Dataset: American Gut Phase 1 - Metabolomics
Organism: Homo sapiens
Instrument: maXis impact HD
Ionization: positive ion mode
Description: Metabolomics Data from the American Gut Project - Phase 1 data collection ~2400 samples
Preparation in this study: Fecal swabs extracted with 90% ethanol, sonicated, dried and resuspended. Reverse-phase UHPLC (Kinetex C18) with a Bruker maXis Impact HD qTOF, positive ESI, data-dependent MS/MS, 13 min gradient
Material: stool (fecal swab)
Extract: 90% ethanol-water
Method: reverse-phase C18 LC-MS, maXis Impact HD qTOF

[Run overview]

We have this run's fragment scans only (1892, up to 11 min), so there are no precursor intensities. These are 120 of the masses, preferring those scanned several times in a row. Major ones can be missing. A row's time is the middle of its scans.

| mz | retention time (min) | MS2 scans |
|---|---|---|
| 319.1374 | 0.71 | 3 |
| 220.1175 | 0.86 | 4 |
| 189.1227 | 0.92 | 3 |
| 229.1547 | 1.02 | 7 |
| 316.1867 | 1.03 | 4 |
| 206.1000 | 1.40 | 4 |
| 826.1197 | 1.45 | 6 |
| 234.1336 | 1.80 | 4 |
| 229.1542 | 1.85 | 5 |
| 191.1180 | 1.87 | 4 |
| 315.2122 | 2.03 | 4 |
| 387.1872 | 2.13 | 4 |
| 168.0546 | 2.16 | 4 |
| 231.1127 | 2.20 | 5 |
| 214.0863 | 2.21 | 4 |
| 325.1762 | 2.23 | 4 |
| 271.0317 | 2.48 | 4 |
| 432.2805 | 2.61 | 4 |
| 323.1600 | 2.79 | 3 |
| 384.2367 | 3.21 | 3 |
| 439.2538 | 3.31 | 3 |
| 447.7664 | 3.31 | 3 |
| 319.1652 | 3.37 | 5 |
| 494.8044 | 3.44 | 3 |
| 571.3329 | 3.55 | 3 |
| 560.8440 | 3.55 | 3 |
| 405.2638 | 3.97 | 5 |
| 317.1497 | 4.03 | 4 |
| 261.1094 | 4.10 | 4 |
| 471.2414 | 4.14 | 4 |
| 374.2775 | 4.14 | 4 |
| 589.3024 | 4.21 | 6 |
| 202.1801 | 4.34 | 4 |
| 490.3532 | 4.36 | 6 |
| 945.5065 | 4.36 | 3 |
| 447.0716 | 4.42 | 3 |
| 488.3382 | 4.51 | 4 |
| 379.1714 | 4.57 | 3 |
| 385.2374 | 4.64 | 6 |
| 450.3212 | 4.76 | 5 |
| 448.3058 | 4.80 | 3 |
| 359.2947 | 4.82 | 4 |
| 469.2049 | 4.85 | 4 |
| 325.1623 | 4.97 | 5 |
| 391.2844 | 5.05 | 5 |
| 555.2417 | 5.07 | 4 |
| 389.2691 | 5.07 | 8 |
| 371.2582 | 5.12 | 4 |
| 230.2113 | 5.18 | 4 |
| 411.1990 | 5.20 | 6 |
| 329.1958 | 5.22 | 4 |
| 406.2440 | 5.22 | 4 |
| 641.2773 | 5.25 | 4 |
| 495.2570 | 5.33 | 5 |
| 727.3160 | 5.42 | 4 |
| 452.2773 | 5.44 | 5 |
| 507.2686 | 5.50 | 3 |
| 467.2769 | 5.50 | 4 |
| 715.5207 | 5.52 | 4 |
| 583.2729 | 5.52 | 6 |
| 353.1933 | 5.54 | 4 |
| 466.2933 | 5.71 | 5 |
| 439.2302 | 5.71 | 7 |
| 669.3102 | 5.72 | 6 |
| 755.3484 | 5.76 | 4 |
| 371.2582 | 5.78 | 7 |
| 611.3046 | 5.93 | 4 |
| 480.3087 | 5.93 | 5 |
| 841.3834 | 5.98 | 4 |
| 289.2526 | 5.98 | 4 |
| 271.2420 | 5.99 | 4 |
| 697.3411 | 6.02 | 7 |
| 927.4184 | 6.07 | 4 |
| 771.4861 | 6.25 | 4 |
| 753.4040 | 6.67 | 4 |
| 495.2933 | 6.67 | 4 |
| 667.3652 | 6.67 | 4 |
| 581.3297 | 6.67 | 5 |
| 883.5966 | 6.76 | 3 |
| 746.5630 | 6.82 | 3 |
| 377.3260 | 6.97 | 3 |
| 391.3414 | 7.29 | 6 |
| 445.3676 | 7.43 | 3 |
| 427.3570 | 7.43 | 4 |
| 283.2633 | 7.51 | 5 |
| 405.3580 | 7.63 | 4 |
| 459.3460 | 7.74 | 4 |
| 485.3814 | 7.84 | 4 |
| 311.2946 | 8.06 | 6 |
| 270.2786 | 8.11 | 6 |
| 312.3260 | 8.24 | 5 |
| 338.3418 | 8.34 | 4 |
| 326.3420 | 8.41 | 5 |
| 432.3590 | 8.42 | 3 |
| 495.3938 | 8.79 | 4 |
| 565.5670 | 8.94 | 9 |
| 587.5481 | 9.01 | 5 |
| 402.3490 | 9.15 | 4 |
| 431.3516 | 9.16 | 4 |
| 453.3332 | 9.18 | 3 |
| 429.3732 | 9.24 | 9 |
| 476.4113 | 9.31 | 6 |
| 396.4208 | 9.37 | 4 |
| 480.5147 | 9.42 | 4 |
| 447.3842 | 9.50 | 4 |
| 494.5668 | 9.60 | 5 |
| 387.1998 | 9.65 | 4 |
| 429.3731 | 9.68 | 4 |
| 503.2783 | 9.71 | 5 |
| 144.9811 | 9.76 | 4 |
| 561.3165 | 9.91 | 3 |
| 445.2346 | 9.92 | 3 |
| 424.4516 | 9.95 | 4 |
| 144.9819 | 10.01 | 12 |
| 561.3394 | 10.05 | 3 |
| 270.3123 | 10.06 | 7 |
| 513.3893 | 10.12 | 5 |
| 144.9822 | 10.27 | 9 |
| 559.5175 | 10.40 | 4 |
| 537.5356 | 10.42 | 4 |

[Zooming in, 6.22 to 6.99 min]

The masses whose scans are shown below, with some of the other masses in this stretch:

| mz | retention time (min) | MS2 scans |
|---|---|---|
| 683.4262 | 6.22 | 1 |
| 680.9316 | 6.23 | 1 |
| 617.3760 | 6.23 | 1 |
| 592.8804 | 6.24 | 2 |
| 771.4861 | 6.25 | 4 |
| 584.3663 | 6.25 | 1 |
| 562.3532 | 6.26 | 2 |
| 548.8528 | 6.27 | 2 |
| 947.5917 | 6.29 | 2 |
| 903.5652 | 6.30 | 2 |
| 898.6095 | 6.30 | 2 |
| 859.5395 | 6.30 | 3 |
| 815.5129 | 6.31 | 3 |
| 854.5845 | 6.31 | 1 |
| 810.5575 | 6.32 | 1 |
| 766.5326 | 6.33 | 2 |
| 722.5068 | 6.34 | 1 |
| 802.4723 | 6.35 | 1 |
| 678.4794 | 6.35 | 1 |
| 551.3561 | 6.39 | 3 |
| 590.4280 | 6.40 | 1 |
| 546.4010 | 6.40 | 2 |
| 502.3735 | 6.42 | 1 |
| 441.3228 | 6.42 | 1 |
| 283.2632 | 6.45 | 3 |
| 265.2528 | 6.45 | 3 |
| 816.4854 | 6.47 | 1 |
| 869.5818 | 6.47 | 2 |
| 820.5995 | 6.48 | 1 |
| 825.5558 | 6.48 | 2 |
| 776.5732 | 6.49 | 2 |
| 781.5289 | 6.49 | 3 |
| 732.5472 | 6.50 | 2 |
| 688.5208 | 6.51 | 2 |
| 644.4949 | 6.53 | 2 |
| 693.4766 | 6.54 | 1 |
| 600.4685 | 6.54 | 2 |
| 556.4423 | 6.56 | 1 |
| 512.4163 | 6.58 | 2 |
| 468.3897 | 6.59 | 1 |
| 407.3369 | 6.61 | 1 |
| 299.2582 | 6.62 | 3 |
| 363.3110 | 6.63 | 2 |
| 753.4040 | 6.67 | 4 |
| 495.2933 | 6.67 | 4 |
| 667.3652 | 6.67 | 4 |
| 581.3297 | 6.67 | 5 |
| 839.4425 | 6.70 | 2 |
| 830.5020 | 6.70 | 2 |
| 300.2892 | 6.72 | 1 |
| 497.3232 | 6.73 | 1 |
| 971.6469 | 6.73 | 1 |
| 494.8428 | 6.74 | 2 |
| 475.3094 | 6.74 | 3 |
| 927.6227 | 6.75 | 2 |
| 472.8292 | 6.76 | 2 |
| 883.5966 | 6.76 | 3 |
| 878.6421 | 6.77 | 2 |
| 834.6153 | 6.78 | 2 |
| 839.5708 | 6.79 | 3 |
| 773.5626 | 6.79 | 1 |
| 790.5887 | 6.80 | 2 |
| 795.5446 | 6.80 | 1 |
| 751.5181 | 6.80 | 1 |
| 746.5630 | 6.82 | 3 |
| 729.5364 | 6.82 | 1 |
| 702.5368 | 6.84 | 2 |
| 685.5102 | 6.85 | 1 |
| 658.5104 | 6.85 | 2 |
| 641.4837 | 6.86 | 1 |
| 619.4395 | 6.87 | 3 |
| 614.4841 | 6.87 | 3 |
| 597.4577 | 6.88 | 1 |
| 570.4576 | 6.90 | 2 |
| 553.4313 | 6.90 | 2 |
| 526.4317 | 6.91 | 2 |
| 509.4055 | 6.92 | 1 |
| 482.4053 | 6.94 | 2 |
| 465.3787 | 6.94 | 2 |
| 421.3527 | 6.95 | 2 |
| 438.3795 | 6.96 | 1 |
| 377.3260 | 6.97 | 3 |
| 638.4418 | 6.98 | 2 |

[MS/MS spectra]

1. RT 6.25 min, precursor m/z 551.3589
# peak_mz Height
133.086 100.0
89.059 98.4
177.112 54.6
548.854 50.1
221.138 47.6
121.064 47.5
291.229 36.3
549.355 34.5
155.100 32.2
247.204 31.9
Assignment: Tentative composition C31H51O8+. A better scan would help confirm this.
Peak assignments: m/z 121.064 C8H9O+

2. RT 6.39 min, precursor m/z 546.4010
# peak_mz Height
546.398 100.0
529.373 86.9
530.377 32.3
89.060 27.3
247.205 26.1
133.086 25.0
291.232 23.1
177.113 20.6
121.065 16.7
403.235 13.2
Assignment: C29H56NO8+; most likely C29H52O8 as [M+NH4]+. No structure assigned.
Ranked candidates for C29H52O8 [M+NH4]+: CCCCCCC(C)(C)c1ccc(OCCOCCOCCOCCOCCOCCOCCO)cc1 21%; CCCCCCCCCc1ccc(OCCOCCOCCOCCOCCOCCOCCO)cc1 12%; not listed 67%
Peak assignments: m/z 121.065 C8H9O+; m/z 247.205 C17H27O+; m/z 291.232 C19H31O2+; m/z 529.373 C29H53O8+ loss of NH3; m/z 546.398 C29H56NO8+ (precursor)

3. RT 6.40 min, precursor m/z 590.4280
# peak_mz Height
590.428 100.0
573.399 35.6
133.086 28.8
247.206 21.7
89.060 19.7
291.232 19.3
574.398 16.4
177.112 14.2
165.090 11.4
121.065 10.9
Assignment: C31H60NO9+; most likely C31H56O9 as [M+NH4]+. No structure assigned.
Ranked candidates for C31H56O9 [M+NH4]+: CCCCCCC(C)(C)c1ccc(OCCOCCOCCOCCOCCOCCOCCOCCO)cc1 19%; CCCCCCCCCc1ccc(OCCOCCOCCOCCOCCOCCOCCOCCO)cc1 18%; not listed 63%
Peak assignments: m/z 121.065 C8H9O+; m/z 247.206 C17H27O+; m/z 291.232 C19H31O2+; m/z 573.399 C31H57O9+ loss of NH3; m/z 590.428 C31H60NO9+ (precursor)

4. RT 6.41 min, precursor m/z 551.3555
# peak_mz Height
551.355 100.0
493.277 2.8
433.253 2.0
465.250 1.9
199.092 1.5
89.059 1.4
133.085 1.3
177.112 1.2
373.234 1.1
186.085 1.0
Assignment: Elutes with scan 2, and the two masses fit one molecule, C29H52O8, as [M+NH4]+ there and [M+Na]+ here. That would make the ion C29H52NaO8+.

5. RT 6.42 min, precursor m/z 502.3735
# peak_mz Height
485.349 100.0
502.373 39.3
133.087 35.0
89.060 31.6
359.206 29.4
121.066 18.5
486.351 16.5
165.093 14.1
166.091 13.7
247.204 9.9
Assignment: The ion is C27H52NO7+. A better scan would help confirm this.
Ranked candidates for C27H48O7 [M+NH4]+: CCCCCCCCCc1ccc(OCCOCCOCCOCCOCCOCCO)cc1 31%; CCCCCCCCCc1ccccc1OCCOCCOCCOCCOCCOCCO 4%; not listed 65%
Peak assignments: m/z 359.206 C18H31O7+; m/z 485.349 C27H49O7+ loss of NH3; m/z 502.373 C27H52NO7+ (precursor)

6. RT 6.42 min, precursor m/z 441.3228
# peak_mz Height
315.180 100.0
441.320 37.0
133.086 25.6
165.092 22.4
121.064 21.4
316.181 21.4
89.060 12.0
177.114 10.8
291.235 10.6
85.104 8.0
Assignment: Small ions: 133.086 C6H13O3+, 89.060 C4H9O2+. Commonly read as 133.086 (polyethylene glycol unit), though other structures fit.

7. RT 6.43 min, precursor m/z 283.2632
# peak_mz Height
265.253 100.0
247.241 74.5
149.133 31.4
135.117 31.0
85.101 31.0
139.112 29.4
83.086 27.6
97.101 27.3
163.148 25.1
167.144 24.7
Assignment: The ion is C18H35O2+.
Peak assignments: m/z 83.086 C6H11+; m/z 85.101 C6H13+; m/z 97.101 C7H13+; m/z 135.117 C10H15+; m/z 139.112 C9H15O+; m/z 149.133 C11H17+; m/z 167.144 C11H19O+; m/z 247.241 C18H31+ loss of 2 H2O; m/z 265.253 C18H33O+ loss of H2O

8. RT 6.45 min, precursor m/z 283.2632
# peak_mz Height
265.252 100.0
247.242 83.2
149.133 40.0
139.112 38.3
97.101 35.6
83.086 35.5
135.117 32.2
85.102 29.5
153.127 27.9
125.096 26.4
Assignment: The ion is C18H35O2+.
Peak assignments: m/z 83.086 C6H11+; m/z 85.102 C6H13+; m/z 97.101 C7H13+; m/z 125.096 C8H13O+; m/z 135.117 C10H15+; m/z 139.112 C9H15O+; m/z 149.133 C11H17+; m/z 153.127 C10H17O+; m/z 247.242 C18H31+ loss of 2 H2O; m/z 265.252 C18H33O+ loss of H2O

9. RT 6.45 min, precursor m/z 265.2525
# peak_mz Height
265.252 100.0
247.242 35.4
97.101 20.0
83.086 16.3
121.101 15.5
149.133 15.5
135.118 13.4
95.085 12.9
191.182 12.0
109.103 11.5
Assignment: The ion is C18H33O+. A better scan would help confirm this.
Peak assignments: m/z 83.086 C6H11+; m/z 95.085 C7H11+; m/z 97.101 C7H13+; m/z 121.101 C9H13+; m/z 149.133 C11H17+; m/z 247.242 C18H31+ loss of H2O; m/z 265.252 C18H33O+ (precursor)

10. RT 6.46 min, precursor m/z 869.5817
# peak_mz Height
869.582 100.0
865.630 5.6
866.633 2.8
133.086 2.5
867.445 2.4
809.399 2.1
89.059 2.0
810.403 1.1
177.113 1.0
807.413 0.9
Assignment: Tentative composition C42H86NaO16+. Another ion of the same compound would help confirm this.

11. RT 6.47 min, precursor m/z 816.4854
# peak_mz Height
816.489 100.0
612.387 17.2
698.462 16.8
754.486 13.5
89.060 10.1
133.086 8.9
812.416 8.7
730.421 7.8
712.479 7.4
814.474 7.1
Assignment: Small ions: 133.086 C6H13O3+, 89.060 C4H9O2+. Commonly read as 133.086 (polyethylene glycol unit), 89.060 (polyethylene glycol unit), though other structures fit.

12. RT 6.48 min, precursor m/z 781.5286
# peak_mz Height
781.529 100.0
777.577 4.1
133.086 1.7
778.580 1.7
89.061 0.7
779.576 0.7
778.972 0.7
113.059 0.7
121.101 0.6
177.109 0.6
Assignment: Tentative composition C38H78NaO14+. Another ion of the same compound would help confirm this.

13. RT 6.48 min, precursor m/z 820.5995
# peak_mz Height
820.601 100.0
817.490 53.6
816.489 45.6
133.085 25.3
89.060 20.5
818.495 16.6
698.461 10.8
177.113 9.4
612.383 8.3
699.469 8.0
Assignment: Tentative composition C40H86NO15+. A better scan would help confirm this.

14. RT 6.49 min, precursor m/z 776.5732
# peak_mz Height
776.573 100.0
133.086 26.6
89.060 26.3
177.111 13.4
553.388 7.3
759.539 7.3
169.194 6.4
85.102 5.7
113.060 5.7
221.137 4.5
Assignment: [M+NH4]+ of C38H78O14; a weak lead is CCCCCCCCCCCCOCCOCCOCCOCCOCCOCCOCCOCCOCCOCCOCCOCCOCCO or something close to it. A better scan would help confirm this.
Peak assignments: m/z 85.102 C6H13+; m/z 89.060 C4H9O2+; m/z 113.060 C6H9O2+; m/z 133.086 C6H13O3+; m/z 776.573 C38H82NO14+ (precursor)

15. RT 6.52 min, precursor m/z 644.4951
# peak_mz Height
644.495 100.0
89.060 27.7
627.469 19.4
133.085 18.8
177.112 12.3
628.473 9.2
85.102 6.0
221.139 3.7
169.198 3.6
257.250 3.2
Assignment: C32H70NO11+; most likely C32H66O11 as [M+NH4]+. No structure assigned. Likely class: Organooxygen compounds.
Ranked candidates for C32H66O11 [M+NH4]+: CCCCCCCCCCCCOCCOCCOCCOCCOCCOCCOCCOCCOCCOCCO 51%; not listed 49%
Peak assignments: m/z 85.102 C6H13+; m/z 89.060 C4H9O2+; m/z 133.085 C6H13O3+; m/z 177.112 C8H17O4+; m/z 221.139 C10H21O5+; m/z 627.469 C32H67O11+ loss of NH3; m/z 644.495 C32H70NO11+ (precursor)

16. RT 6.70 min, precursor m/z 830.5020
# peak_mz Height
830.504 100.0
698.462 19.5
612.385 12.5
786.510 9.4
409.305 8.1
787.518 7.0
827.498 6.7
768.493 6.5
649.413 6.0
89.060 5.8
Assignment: Small ions: 89.060 C4H9O2+. Commonly read as 89.060 (polyethylene glycol unit), though other structures fit.

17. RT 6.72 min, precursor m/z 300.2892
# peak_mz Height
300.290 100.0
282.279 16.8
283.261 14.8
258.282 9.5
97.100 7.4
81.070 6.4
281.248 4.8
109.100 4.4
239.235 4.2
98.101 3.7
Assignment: Tentative composition C18H38NO2+.

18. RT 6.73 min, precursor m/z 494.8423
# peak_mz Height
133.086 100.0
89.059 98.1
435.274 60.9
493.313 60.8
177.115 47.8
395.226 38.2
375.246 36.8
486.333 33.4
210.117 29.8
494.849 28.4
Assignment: Small ions: 133.086 C6H13O3+, 89.059 C4H9O2+. Commonly read as 133.086 (polyethylene glycol unit), 89.059 (polyethylene glycol unit), though other structures fit.

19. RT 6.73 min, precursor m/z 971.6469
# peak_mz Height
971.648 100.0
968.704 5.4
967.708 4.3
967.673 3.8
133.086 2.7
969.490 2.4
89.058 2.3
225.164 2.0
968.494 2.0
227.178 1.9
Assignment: Small ions: 133.086 C6H13O3+. Commonly read as 133.086 (polyethylene glycol unit), though other structures fit.

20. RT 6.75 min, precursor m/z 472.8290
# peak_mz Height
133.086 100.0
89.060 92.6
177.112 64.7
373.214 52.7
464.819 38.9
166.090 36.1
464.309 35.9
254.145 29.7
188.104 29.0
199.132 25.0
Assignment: Small ions: 133.086 C6H13O3+, 89.060 C4H9O2+. Commonly read as 133.086 (polyethylene glycol unit), 89.060 (polyethylene glycol unit), though other structures fit.

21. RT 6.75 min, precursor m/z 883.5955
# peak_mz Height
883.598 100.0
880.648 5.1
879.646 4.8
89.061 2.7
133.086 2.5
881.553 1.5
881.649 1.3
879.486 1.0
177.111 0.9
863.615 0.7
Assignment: Tentative composition C43H88NaO16+. Another ion of the same compound would help confirm this.

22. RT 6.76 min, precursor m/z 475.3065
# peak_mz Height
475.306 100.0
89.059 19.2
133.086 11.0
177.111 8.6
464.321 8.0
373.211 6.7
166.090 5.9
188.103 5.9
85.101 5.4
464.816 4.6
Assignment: Tentative composition C28H43O6+. A better scan would help confirm this.

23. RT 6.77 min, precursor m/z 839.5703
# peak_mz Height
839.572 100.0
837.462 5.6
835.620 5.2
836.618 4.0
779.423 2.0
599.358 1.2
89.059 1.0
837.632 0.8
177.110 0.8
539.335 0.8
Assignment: Tentative composition C41H84NaO15+. Another ion of the same compound would help confirm this.

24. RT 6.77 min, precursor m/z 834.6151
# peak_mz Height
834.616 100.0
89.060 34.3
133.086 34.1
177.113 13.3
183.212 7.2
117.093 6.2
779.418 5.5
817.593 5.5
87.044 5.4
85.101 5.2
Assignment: [M+NH4]+ of C41H84O15; a weak lead is CCCCCCCCCCCCCOCCOCCOCCOCCOCCOCCOCCOCCOCCOCCOCCOCCOCCOCCO or something close to it. Likely class: Organooxygen compounds.
Ranked candidates for C41H84O15 [M+NH4]+: CCCCCCCCCCCCCOCCOCCOCCOCCOCCOCCOCCOCCOCCOCCOCCOCCOCCOCCO 37%; CC(C)CCCCCCCCCCOCCOCCOCCOCCOCCOCCOCCOCCOCCOCCOCCOCCOCCOCCO 5%; not listed 58%
Peak assignments: m/z 85.101 C6H13+; m/z 87.044 C4H7O2+; m/z 89.060 C4H9O2+; m/z 133.086 C6H13O3+; m/z 177.113 C8H17O4+; m/z 183.212 C13H27+; m/z 834.616 C41H88NO15+ (precursor)

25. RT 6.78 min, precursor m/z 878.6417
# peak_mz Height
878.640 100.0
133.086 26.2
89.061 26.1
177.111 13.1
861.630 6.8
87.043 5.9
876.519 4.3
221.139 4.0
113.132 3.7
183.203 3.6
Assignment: Tentative composition C43H92NO16+.
Ranked candidates for C43H88O16 [M+NH4]+: CCCCCCCCCCCCCOCCOCCOCCOCCOCCOCCOCCOCCOCCOCCOCCOCCOCCOCCOCCO 21%; not listed 79%
Peak assignments: m/z 89.061 C4H9O2+; m/z 113.132 C8H17+; m/z 133.086 C6H13O3+; m/z 177.111 C8H17O4+; m/z 221.139 C10H21O5+; m/z 878.640 C43H92NO16+ (precursor)

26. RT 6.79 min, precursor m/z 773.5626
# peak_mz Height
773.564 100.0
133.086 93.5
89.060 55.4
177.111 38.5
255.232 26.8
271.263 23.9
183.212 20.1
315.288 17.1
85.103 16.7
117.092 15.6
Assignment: Tentative composition C39H81O14+. Another ion of the same compound would help confirm this.
Peak assignments: m/z 89.060 C4H9O2+; m/z 117.092 C6H13O2+; m/z 133.086 C6H13O3+; m/z 177.111 C8H17O4+; m/z 255.232 C16H31O2+; m/z 271.263 C17H35O2+; m/z 773.564 C39H81O14+ (precursor)

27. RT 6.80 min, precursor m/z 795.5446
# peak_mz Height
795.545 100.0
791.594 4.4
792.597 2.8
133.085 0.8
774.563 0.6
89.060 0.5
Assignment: Tentative composition C39H80NaO14+. Another ion of the same compound would help confirm this.

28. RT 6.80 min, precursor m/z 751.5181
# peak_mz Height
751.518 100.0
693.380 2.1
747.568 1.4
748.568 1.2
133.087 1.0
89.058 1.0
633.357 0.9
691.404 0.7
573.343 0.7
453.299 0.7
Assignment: The ion is C37H76NaO13+. Another ion of the same compound would help confirm this.

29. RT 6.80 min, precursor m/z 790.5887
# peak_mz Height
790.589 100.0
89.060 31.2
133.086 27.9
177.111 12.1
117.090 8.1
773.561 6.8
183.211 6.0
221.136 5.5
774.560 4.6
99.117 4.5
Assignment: C39H84NO14+; most likely C39H80O14 as [M+NH4]+. No structure assigned.
Ranked candidates for C39H80O14 [M+NH4]+: CCCCCCCCCCCCCOCCOCCOCCOCCOCCOCCOCCOCCOCCOCCOCCOCCOCCO 45%; CC(C)CCCCCCCCCCOCCOCCOCCOCCOCCOCCOCCOCCOCCOCCOCCOCCOCCO 5%; not listed 50%
Peak assignments: m/z 89.060 C4H9O2+; m/z 99.117 C7H15+; m/z 133.086 C6H13O3+; m/z 177.111 C8H17O4+; m/z 183.211 C13H27+; m/z 773.561 C39H81O14+ loss of NH3; m/z 774.560 C38H80NO14+ loss of CH4; m/z 790.589 C39H84NO14+ (precursor)

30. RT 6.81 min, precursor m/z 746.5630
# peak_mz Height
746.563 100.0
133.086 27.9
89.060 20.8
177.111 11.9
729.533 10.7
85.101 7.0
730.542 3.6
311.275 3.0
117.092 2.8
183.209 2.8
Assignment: C37H80NO13+; most likely C37H76O13 as [M+NH4]+. No structure assigned. Likely class: Organooxygen compounds.
Ranked candidates for C37H76O13 [M+NH4]+: CCCCCCCCCCCCCOCCOCCOCCOCCOCCOCCOCCOCCOCCOCCOCCOCCO 34%; CC(C)CCCCCCCCCCOCCOCCOCCOCCOCCOCCOCCOCCOCCOCCOCCOCCO 6%; not listed 60%
Peak assignments: m/z 85.101 C6H13+; m/z 89.060 C4H9O2+; m/z 117.092 C6H13O2+; m/z 133.086 C6H13O3+; m/z 746.563 C37H80NO13+ (precursor)

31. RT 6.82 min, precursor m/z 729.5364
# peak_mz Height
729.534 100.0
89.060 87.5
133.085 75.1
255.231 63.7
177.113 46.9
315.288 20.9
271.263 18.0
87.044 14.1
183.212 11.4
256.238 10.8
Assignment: Appears at about the same time as scan 30, and together they fit one molecule, C37H76O13, as [M+NH4]+ there and [M+H]+ here. That would make the ion C37H77O13+.
Peak assignments: m/z 87.044 C4H7O2+; m/z 89.060 C4H9O2+; m/z 133.085 C6H13O3+; m/z 177.113 C8H17O4+; m/z 271.263 C17H35O2+; m/z 729.534 C37H77O13+ (precursor)

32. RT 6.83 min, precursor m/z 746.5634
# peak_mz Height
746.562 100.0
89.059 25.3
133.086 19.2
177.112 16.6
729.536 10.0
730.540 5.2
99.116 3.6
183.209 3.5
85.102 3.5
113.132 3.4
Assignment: C37H80NO13+; most likely C37H76O13 as [M+NH4]+. No structure assigned. Likely class: Organooxygen compounds.
Ranked candidates for C37H76O13 [M+NH4]+: CCCCCCCCCCCCCOCCOCCOCCOCCOCCOCCOCCOCCOCCOCCOCCOCCO 34%; CC(C)CCCCCCCCCCOCCOCCOCCOCCOCCOCCOCCOCCOCCOCCOCCOCCO 6%; not listed 60%
Peak assignments: m/z 85.102 C6H13+; m/z 89.059 C4H9O2+; m/z 99.116 C7H15+; m/z 113.132 C8H17+; m/z 133.086 C6H13O3+; m/z 177.112 C8H17O4+; m/z 729.536 C37H77O13+ loss of NH3; m/z 746.562 C37H80NO13+ (precursor)

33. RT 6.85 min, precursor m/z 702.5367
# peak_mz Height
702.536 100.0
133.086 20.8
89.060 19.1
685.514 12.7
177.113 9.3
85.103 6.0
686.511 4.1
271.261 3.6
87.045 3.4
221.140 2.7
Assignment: Tentative composition C35H76NO12+. A better scan would help confirm this.
Ranked candidates for C35H72O12 [M+NH4]+: CCCCCCCCCCCCCOCCOCCOCCOCCOCCOCCOCCOCCOCCOCCOCCO 13%; not listed 87%
Peak assignments: m/z 87.045 C4H7O2+; m/z 89.060 C4H9O2+; m/z 133.086 C6H13O3+; m/z 177.113 C8H17O4+; m/z 702.536 C35H76NO12+ (precursor)

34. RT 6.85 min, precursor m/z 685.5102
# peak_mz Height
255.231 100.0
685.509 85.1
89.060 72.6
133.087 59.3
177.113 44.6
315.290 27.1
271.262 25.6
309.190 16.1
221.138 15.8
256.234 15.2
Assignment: C35H73O12+; most likely C35H72O12 as [M+H]+. No structure assigned. Likely class: Organooxygen compounds.
Ranked candidates for C35H72O12 [M+H]+: CCCCCCCCCCCCCOCCOCCOCCOCCOCCOCCOCCOCCOCCOCCOCCO 32%; not listed 68%
Peak assignments: m/z 89.060 C4H9O2+; m/z 133.087 C6H13O3+; m/z 177.113 C8H17O4+; m/z 221.138 C10H21O5+; m/z 255.231 C16H31O2+; m/z 271.262 C17H35O2+; m/z 309.190 C14H29O7+; m/z 315.290 C19H39O3+; m/z 685.509 C35H73O12+ (precursor)

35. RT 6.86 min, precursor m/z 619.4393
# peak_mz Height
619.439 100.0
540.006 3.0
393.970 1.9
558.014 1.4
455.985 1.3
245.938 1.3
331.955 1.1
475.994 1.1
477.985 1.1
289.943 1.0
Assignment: Tentative composition C31H64NaO10+. Another ion of the same compound would help confirm this.

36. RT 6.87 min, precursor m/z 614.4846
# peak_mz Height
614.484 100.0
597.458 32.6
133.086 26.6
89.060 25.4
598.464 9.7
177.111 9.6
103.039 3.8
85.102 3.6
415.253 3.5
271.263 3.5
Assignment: [M+NH4]+ of C31H64O10; a weak lead is CCCCCCCCCCCCCOCCOCCOCCOCCOCCOCCOCCOCCOCCO or something close to it. Likely class: Organooxygen compounds.
Ranked candidates for C31H64O10 [M+NH4]+: CCCCCCCCCCCCCOCCOCCOCCOCCOCCOCCOCCOCCOCCO 37%; CC(C)CCCCCCCCCCOCCOCCOCCOCCOCCOCCOCCOCCOCCO 6%; CCCCCCCCCCC(C)COCCOCCOCCOCCOCCOCCOCCOCCOCCO 4%; not listed 53%
Peak assignments: m/z 85.102 C6H13+; m/z 89.060 C4H9O2+; m/z 103.039 C4H7O3+; m/z 133.086 C6H13O3+; m/z 271.263 C17H35O2+; m/z 415.253 C18H39O10+; m/z 597.458 C31H65O10+ loss of NH3; m/z 614.484 C31H68NO10+ (precursor)

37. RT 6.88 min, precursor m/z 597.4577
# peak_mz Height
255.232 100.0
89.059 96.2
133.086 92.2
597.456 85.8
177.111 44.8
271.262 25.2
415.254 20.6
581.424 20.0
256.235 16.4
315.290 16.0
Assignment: Elutes with scan 36, and the two masses fit one molecule, C31H64O10, as [M+NH4]+ there and [M+H]+ here. So this ion is probably C31H65O10+.
Ranked candidates for C31H64O10 [M+H]+: CCCCCCCCCCCCCOCCOCCOCCOCCOCCOCCOCCOCCOCCO 32%; CC(C)CCCCCCCCCCOCCOCCOCCOCCOCCOCCOCCOCCOCCO 5%; CCCCCCCCCCC(C)COCCOCCOCCOCCOCCOCCOCCOCCOCCO 4%; not listed 59%
Peak assignments: m/z 89.059 C4H9O2+; m/z 133.086 C6H13O3+; m/z 255.232 C16H31O2+; m/z 315.290 C19H39O3+; m/z 415.254 C18H39O10+; m/z 597.456 C31H65O10+ (precursor)

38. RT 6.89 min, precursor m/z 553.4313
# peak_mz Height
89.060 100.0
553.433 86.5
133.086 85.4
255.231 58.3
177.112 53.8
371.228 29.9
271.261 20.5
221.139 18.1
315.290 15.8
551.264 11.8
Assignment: C29H61O9+; most likely C29H60O9 as [M+H]+. No structure assigned. Likely class: Organooxygen compounds.
Ranked candidates for C29H60O9 [M+H]+: CCCCCCCCCCCCCOCCOCCOCCOCCOCCOCCOCCOCCO 23%; not listed 77%
Peak assignments: m/z 89.060 C4H9O2+; m/z 133.086 C6H13O3+; m/z 177.112 C8H17O4+; m/z 221.139 C10H21O5+; m/z 255.231 C16H31O2+; m/z 315.290 C19H39O3+; m/z 371.228 C16H35O9+; m/z 553.433 C29H61O9+ (precursor)

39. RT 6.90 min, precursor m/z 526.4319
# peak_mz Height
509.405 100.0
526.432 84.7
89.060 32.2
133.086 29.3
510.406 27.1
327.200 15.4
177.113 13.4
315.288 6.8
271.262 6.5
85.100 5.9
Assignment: C27H60NO8+; most likely C27H56O8 as [M+NH4]+. No structure assigned. Likely class: Organooxygen compounds.
Ranked candidates for C27H56O8 [M+NH4]+: CCCCCCCCCCCCCOCCOCCOCCOCCOCCOCCOCCO 23%; CC(C)CCCCCCCCCCOCCOCCOCCOCCOCCOCCOCCO 16%; not listed 61%
Peak assignments: m/z 271.262 C17H35O2+; m/z 509.405 C27H57O8+ loss of NH3; m/z 526.432 C27H60NO8+ (precursor)

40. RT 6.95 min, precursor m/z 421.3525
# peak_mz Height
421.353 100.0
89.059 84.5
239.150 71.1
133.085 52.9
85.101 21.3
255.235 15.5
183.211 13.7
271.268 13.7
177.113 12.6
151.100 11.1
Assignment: C23H49O6+; most likely C23H48O6 as [M+H]+. No structure assigned.
Ranked candidates for C23H48O6 [M+H]+: 2-[2-[2-[2-(2-tridecoxyethoxy)ethoxy]ethoxy]ethoxy]ethanol, CCCCCCCCCCCCCOCCOCCOCCOCCOCCO 46%; CC(C)CC(C)CC(C)CC(C)COCCOCCOCCOCCOCCO 4%; CC(C)CC(C)CCCC(C)CCOCCOCCOCCOCCOCCO 3%; not listed 47%
Peak assignments: m/z 85.101 C6H13+; m/z 183.211 C13H27+; m/z 239.150 C10H23O6+; m/z 421.353 C23H49O6+ (precursor)

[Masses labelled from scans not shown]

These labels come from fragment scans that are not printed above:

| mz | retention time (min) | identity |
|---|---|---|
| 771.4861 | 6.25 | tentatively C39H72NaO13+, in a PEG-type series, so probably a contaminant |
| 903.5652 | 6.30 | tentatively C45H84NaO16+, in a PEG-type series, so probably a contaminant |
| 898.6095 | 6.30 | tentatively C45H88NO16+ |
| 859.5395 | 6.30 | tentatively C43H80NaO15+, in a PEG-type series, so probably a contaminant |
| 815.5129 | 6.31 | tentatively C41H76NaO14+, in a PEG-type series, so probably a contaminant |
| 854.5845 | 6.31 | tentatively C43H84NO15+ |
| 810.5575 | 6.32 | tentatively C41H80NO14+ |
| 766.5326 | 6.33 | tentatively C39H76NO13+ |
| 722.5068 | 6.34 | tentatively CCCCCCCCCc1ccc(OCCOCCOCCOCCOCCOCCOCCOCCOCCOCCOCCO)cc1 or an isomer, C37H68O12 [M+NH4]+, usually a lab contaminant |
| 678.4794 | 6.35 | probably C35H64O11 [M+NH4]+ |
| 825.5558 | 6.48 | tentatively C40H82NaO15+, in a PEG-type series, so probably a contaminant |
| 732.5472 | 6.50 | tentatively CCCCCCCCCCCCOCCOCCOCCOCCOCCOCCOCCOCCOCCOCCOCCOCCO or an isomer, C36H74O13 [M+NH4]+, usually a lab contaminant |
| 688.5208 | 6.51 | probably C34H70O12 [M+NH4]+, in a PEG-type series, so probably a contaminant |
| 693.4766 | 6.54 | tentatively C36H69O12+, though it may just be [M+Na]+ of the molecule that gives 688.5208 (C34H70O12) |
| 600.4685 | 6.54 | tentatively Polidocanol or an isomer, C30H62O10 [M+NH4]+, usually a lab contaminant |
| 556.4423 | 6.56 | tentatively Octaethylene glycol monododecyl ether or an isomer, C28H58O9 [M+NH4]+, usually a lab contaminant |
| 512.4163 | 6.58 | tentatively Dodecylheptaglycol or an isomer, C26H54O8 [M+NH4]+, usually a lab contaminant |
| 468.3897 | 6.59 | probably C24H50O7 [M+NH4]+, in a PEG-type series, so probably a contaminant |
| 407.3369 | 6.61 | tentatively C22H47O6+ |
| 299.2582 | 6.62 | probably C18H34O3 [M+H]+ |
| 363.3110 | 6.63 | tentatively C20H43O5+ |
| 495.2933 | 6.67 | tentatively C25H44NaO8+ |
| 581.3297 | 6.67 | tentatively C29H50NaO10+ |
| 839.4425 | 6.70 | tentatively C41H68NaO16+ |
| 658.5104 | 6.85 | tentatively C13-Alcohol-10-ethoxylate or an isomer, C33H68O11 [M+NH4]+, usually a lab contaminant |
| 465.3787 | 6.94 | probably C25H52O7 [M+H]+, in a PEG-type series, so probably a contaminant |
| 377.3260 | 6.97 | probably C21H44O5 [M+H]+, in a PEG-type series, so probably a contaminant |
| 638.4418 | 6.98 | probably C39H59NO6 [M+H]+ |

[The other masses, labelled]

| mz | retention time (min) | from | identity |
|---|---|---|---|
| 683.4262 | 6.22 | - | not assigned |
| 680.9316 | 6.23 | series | probably a PEG-type polymer or detergent, one of a series 44.026 Da apart in neutral mass |
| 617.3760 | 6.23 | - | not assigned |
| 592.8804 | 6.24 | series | probably a PEG-type polymer or detergent, one of a series 44.026 Da apart in neutral mass |
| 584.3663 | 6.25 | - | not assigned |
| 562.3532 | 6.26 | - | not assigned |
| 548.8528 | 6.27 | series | probably a PEG-type polymer or detergent, one of a series 44.026 Da apart in neutral mass |
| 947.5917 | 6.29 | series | probably a PEG-type polymer or detergent, one of a series 44.026 Da apart in neutral mass |
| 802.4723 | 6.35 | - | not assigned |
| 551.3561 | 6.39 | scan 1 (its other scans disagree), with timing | tentatively C31H51O8+, though it may just be [M+Na]+ of the molecule that gives 546.4010 (C29H52O8) |
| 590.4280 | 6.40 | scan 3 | probably C31H56O9 [M+NH4]+ |
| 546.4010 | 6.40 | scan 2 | probably C29H52O8 [M+NH4]+ |
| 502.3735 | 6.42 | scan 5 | probably C27H52NO7+ |
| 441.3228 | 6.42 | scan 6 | not assigned |
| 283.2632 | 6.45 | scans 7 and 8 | C18H35O2+ |
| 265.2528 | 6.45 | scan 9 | probably C18H33O+ |
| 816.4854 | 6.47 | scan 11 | not assigned |
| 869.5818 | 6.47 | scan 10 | tentatively C42H86NaO16+, in a PEG-type series, so probably a contaminant |
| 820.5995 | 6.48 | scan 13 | tentatively C40H86NO15+, in a PEG-type series, so probably a contaminant |
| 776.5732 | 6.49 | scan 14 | tentatively CCCCCCCCCCCCOCCOCCOCCOCCOCCOCCOCCOCCOCCOCCOCCOCCOCCO or an isomer, C38H78O14 [M+NH4]+, usually a lab contaminant |
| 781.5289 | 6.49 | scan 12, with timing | probably [M+Na]+ of the molecule that gives 776.5732 (C38H78O14), usually a lab contaminant |
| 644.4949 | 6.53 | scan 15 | probably C32H66O11 [M+NH4]+, in a PEG-type series, so probably a contaminant |
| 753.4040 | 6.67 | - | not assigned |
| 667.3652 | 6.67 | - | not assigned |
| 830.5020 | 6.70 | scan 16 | not assigned |
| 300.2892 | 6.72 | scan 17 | tentatively C18H38NO2+ |
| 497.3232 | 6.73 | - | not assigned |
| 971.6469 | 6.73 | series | probably a PEG-type polymer or detergent, one of a series 44.026 Da apart in neutral mass |
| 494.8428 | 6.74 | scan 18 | not assigned |
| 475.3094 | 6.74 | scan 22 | tentatively C28H43O6+ |
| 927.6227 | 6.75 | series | probably a PEG-type polymer or detergent, one of a series 44.026 Da apart in neutral mass |
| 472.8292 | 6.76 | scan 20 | not assigned |
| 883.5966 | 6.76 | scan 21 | tentatively C43H88NaO16+, in a PEG-type series, so probably a contaminant |
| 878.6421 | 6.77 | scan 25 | tentatively C43H92NO16+, in a PEG-type series, so probably a contaminant |
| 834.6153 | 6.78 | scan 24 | tentatively CCCCCCCCCCCCCOCCOCCOCCOCCOCCOCCOCCOCCOCCOCCOCCOCCOCCOCCO or an isomer, C41H84O15 [M+NH4]+, usually a lab contaminant |
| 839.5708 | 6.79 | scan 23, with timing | probably [M+Na]+ of the molecule that gives 834.6153 (C41H84O15), usually a lab contaminant |
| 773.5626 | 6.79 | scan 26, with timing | probably [M+H]+ of the molecule that gives 790.5887 (C39H80O14), in a PEG-type series, so probably a contaminant |
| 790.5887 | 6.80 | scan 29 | probably C39H80O14 [M+NH4]+, in a PEG-type series, so probably a contaminant |
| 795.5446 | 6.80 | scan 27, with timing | probably [M+Na]+ of the molecule that gives 790.5887 (C39H80O14), in a PEG-type series, so probably a contaminant |
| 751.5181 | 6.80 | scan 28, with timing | probably [M+Na]+ of the molecule that gives 746.5630 (C37H76O13), in a PEG-type series, so probably a contaminant |
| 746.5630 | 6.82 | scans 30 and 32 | probably C37H76O13 [M+NH4]+, in a PEG-type series, so probably a contaminant |
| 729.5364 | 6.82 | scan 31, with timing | probably [M+H]+ of the molecule that gives 746.5630 (C37H76O13), in a PEG-type series, so probably a contaminant |
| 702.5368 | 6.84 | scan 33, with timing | probably [M+NH4]+ of the molecule that gives 685.5102 (C35H72O12), in a PEG-type series, so probably a contaminant |
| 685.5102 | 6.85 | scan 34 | probably C35H72O12 [M+H]+, in a PEG-type series, so probably a contaminant |
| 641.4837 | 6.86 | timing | probably [M+H]+ of the molecule that gives 658.5104 (tentatively C13-Alcohol-10-ethoxylate or an isomer), usually a lab contaminant |
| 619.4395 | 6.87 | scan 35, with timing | probably [M+Na]+ of the molecule that gives 614.4841 (tentatively CCCCCCCCCCCCCOCCOCCOCCOCCOCCOCCOCCOCCOCCO or an isomer), usually a lab contaminant |
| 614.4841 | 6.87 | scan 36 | tentatively CCCCCCCCCCCCCOCCOCCOCCOCCOCCOCCOCCOCCOCCO or an isomer, C31H64O10 [M+NH4]+, usually a lab contaminant |
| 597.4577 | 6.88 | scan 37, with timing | probably [M+H]+ of the molecule that gives 614.4841 (tentatively CCCCCCCCCCCCCOCCOCCOCCOCCOCCOCCOCCOCCOCCO or an isomer), usually a lab contaminant |
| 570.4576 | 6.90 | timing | probably [M+NH4]+ of the molecule that gives 553.4313 (C29H60O9), in a PEG-type series, so probably a contaminant |
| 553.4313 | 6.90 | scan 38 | probably C29H60O9 [M+H]+, in a PEG-type series, so probably a contaminant |
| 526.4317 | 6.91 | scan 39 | probably C27H56O8 [M+NH4]+, in a PEG-type series, so probably a contaminant |
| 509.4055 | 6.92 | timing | probably [M+H]+ of the molecule that gives 526.4317 (C27H56O8), in a PEG-type series, so probably a contaminant |
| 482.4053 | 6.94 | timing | probably [M+NH4]+ of the molecule that gives 465.3787 (C25H52O7), in a PEG-type series, so probably a contaminant |
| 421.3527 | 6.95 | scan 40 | probably C23H48O6 [M+H]+, in a PEG-type series, so probably a contaminant |
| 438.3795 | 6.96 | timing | probably [M+NH4]+ of the molecule that gives 421.3527 (C23H48O6), in a PEG-type series, so probably a contaminant |

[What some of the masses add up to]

- At 6.49 min, 2 masses probably come from one molecule, tentatively CCCCCCCCCCCCOCCOCCOCCOCCOCCOCCOCCOCCOCCOCCOCCOCCOCCO or an isomer (C38H78O14), usually a lab contaminant: 776.5732 [M+NH4]+ and 781.5289 [M+Na]+.
- At 6.78 min, 2 masses probably come from one molecule, tentatively CCCCCCCCCCCCCOCCOCCOCCOCCOCCOCCOCCOCCOCCOCCOCCOCCOCCOCCO or an isomer (C41H84O15), usually a lab contaminant: 834.6153 [M+NH4]+ and 839.5708 [M+Na]+.
- At 6.80 min, 3 masses probably come from one molecule, C39H80O14, in a PEG-type series, so probably a contaminant: 790.5887 [M+NH4]+, 773.5626 [M+H]+ and 795.5446 [M+Na]+.
- At 6.82 min, 3 masses probably come from one molecule, C37H76O13, in a PEG-type series, so probably a contaminant: 746.5630 [M+NH4]+, 729.5364 [M+H]+ and 751.5181 [M+Na]+.
- At 6.85 min, 2 masses probably come from one molecule, C35H72O12, in a PEG-type series, so probably a contaminant: 685.5102 [M+H]+ and 702.5368 [M+NH4]+.
- At 6.85 min, 2 masses probably come from one molecule, tentatively C13-Alcohol-10-ethoxylate or an isomer (C33H68O11), usually a lab contaminant: 658.5104 [M+NH4]+ and 641.4837 [M+H]+.
- At 6.87 min, 3 masses probably come from one molecule, tentatively CCCCCCCCCCCCCOCCOCCOCCOCCOCCOCCOCCOCCOCCO or an isomer (C31H64O10), usually a lab contaminant: 614.4841 [M+NH4]+, 597.4577 [M+H]+ and 619.4395 [M+Na]+.
- At 6.90 min, 2 masses probably come from one molecule, C29H60O9, in a PEG-type series, so probably a contaminant: 553.4313 [M+H]+ and 570.4576 [M+NH4]+.
- At 6.91 min, 2 masses probably come from one molecule, C27H56O8, in a PEG-type series, so probably a contaminant: 526.4317 [M+NH4]+ and 509.4055 [M+H]+.
- At 6.94 min, 2 masses probably come from one molecule, C25H52O7, in a PEG-type series, so probably a contaminant: 465.3787 [M+H]+ and 482.4053 [M+NH4]+.
- At 6.95 min, 2 masses probably come from one molecule, C23H48O6, in a PEG-type series, so probably a contaminant: 421.3527 [M+H]+ and 438.3795 [M+NH4]+.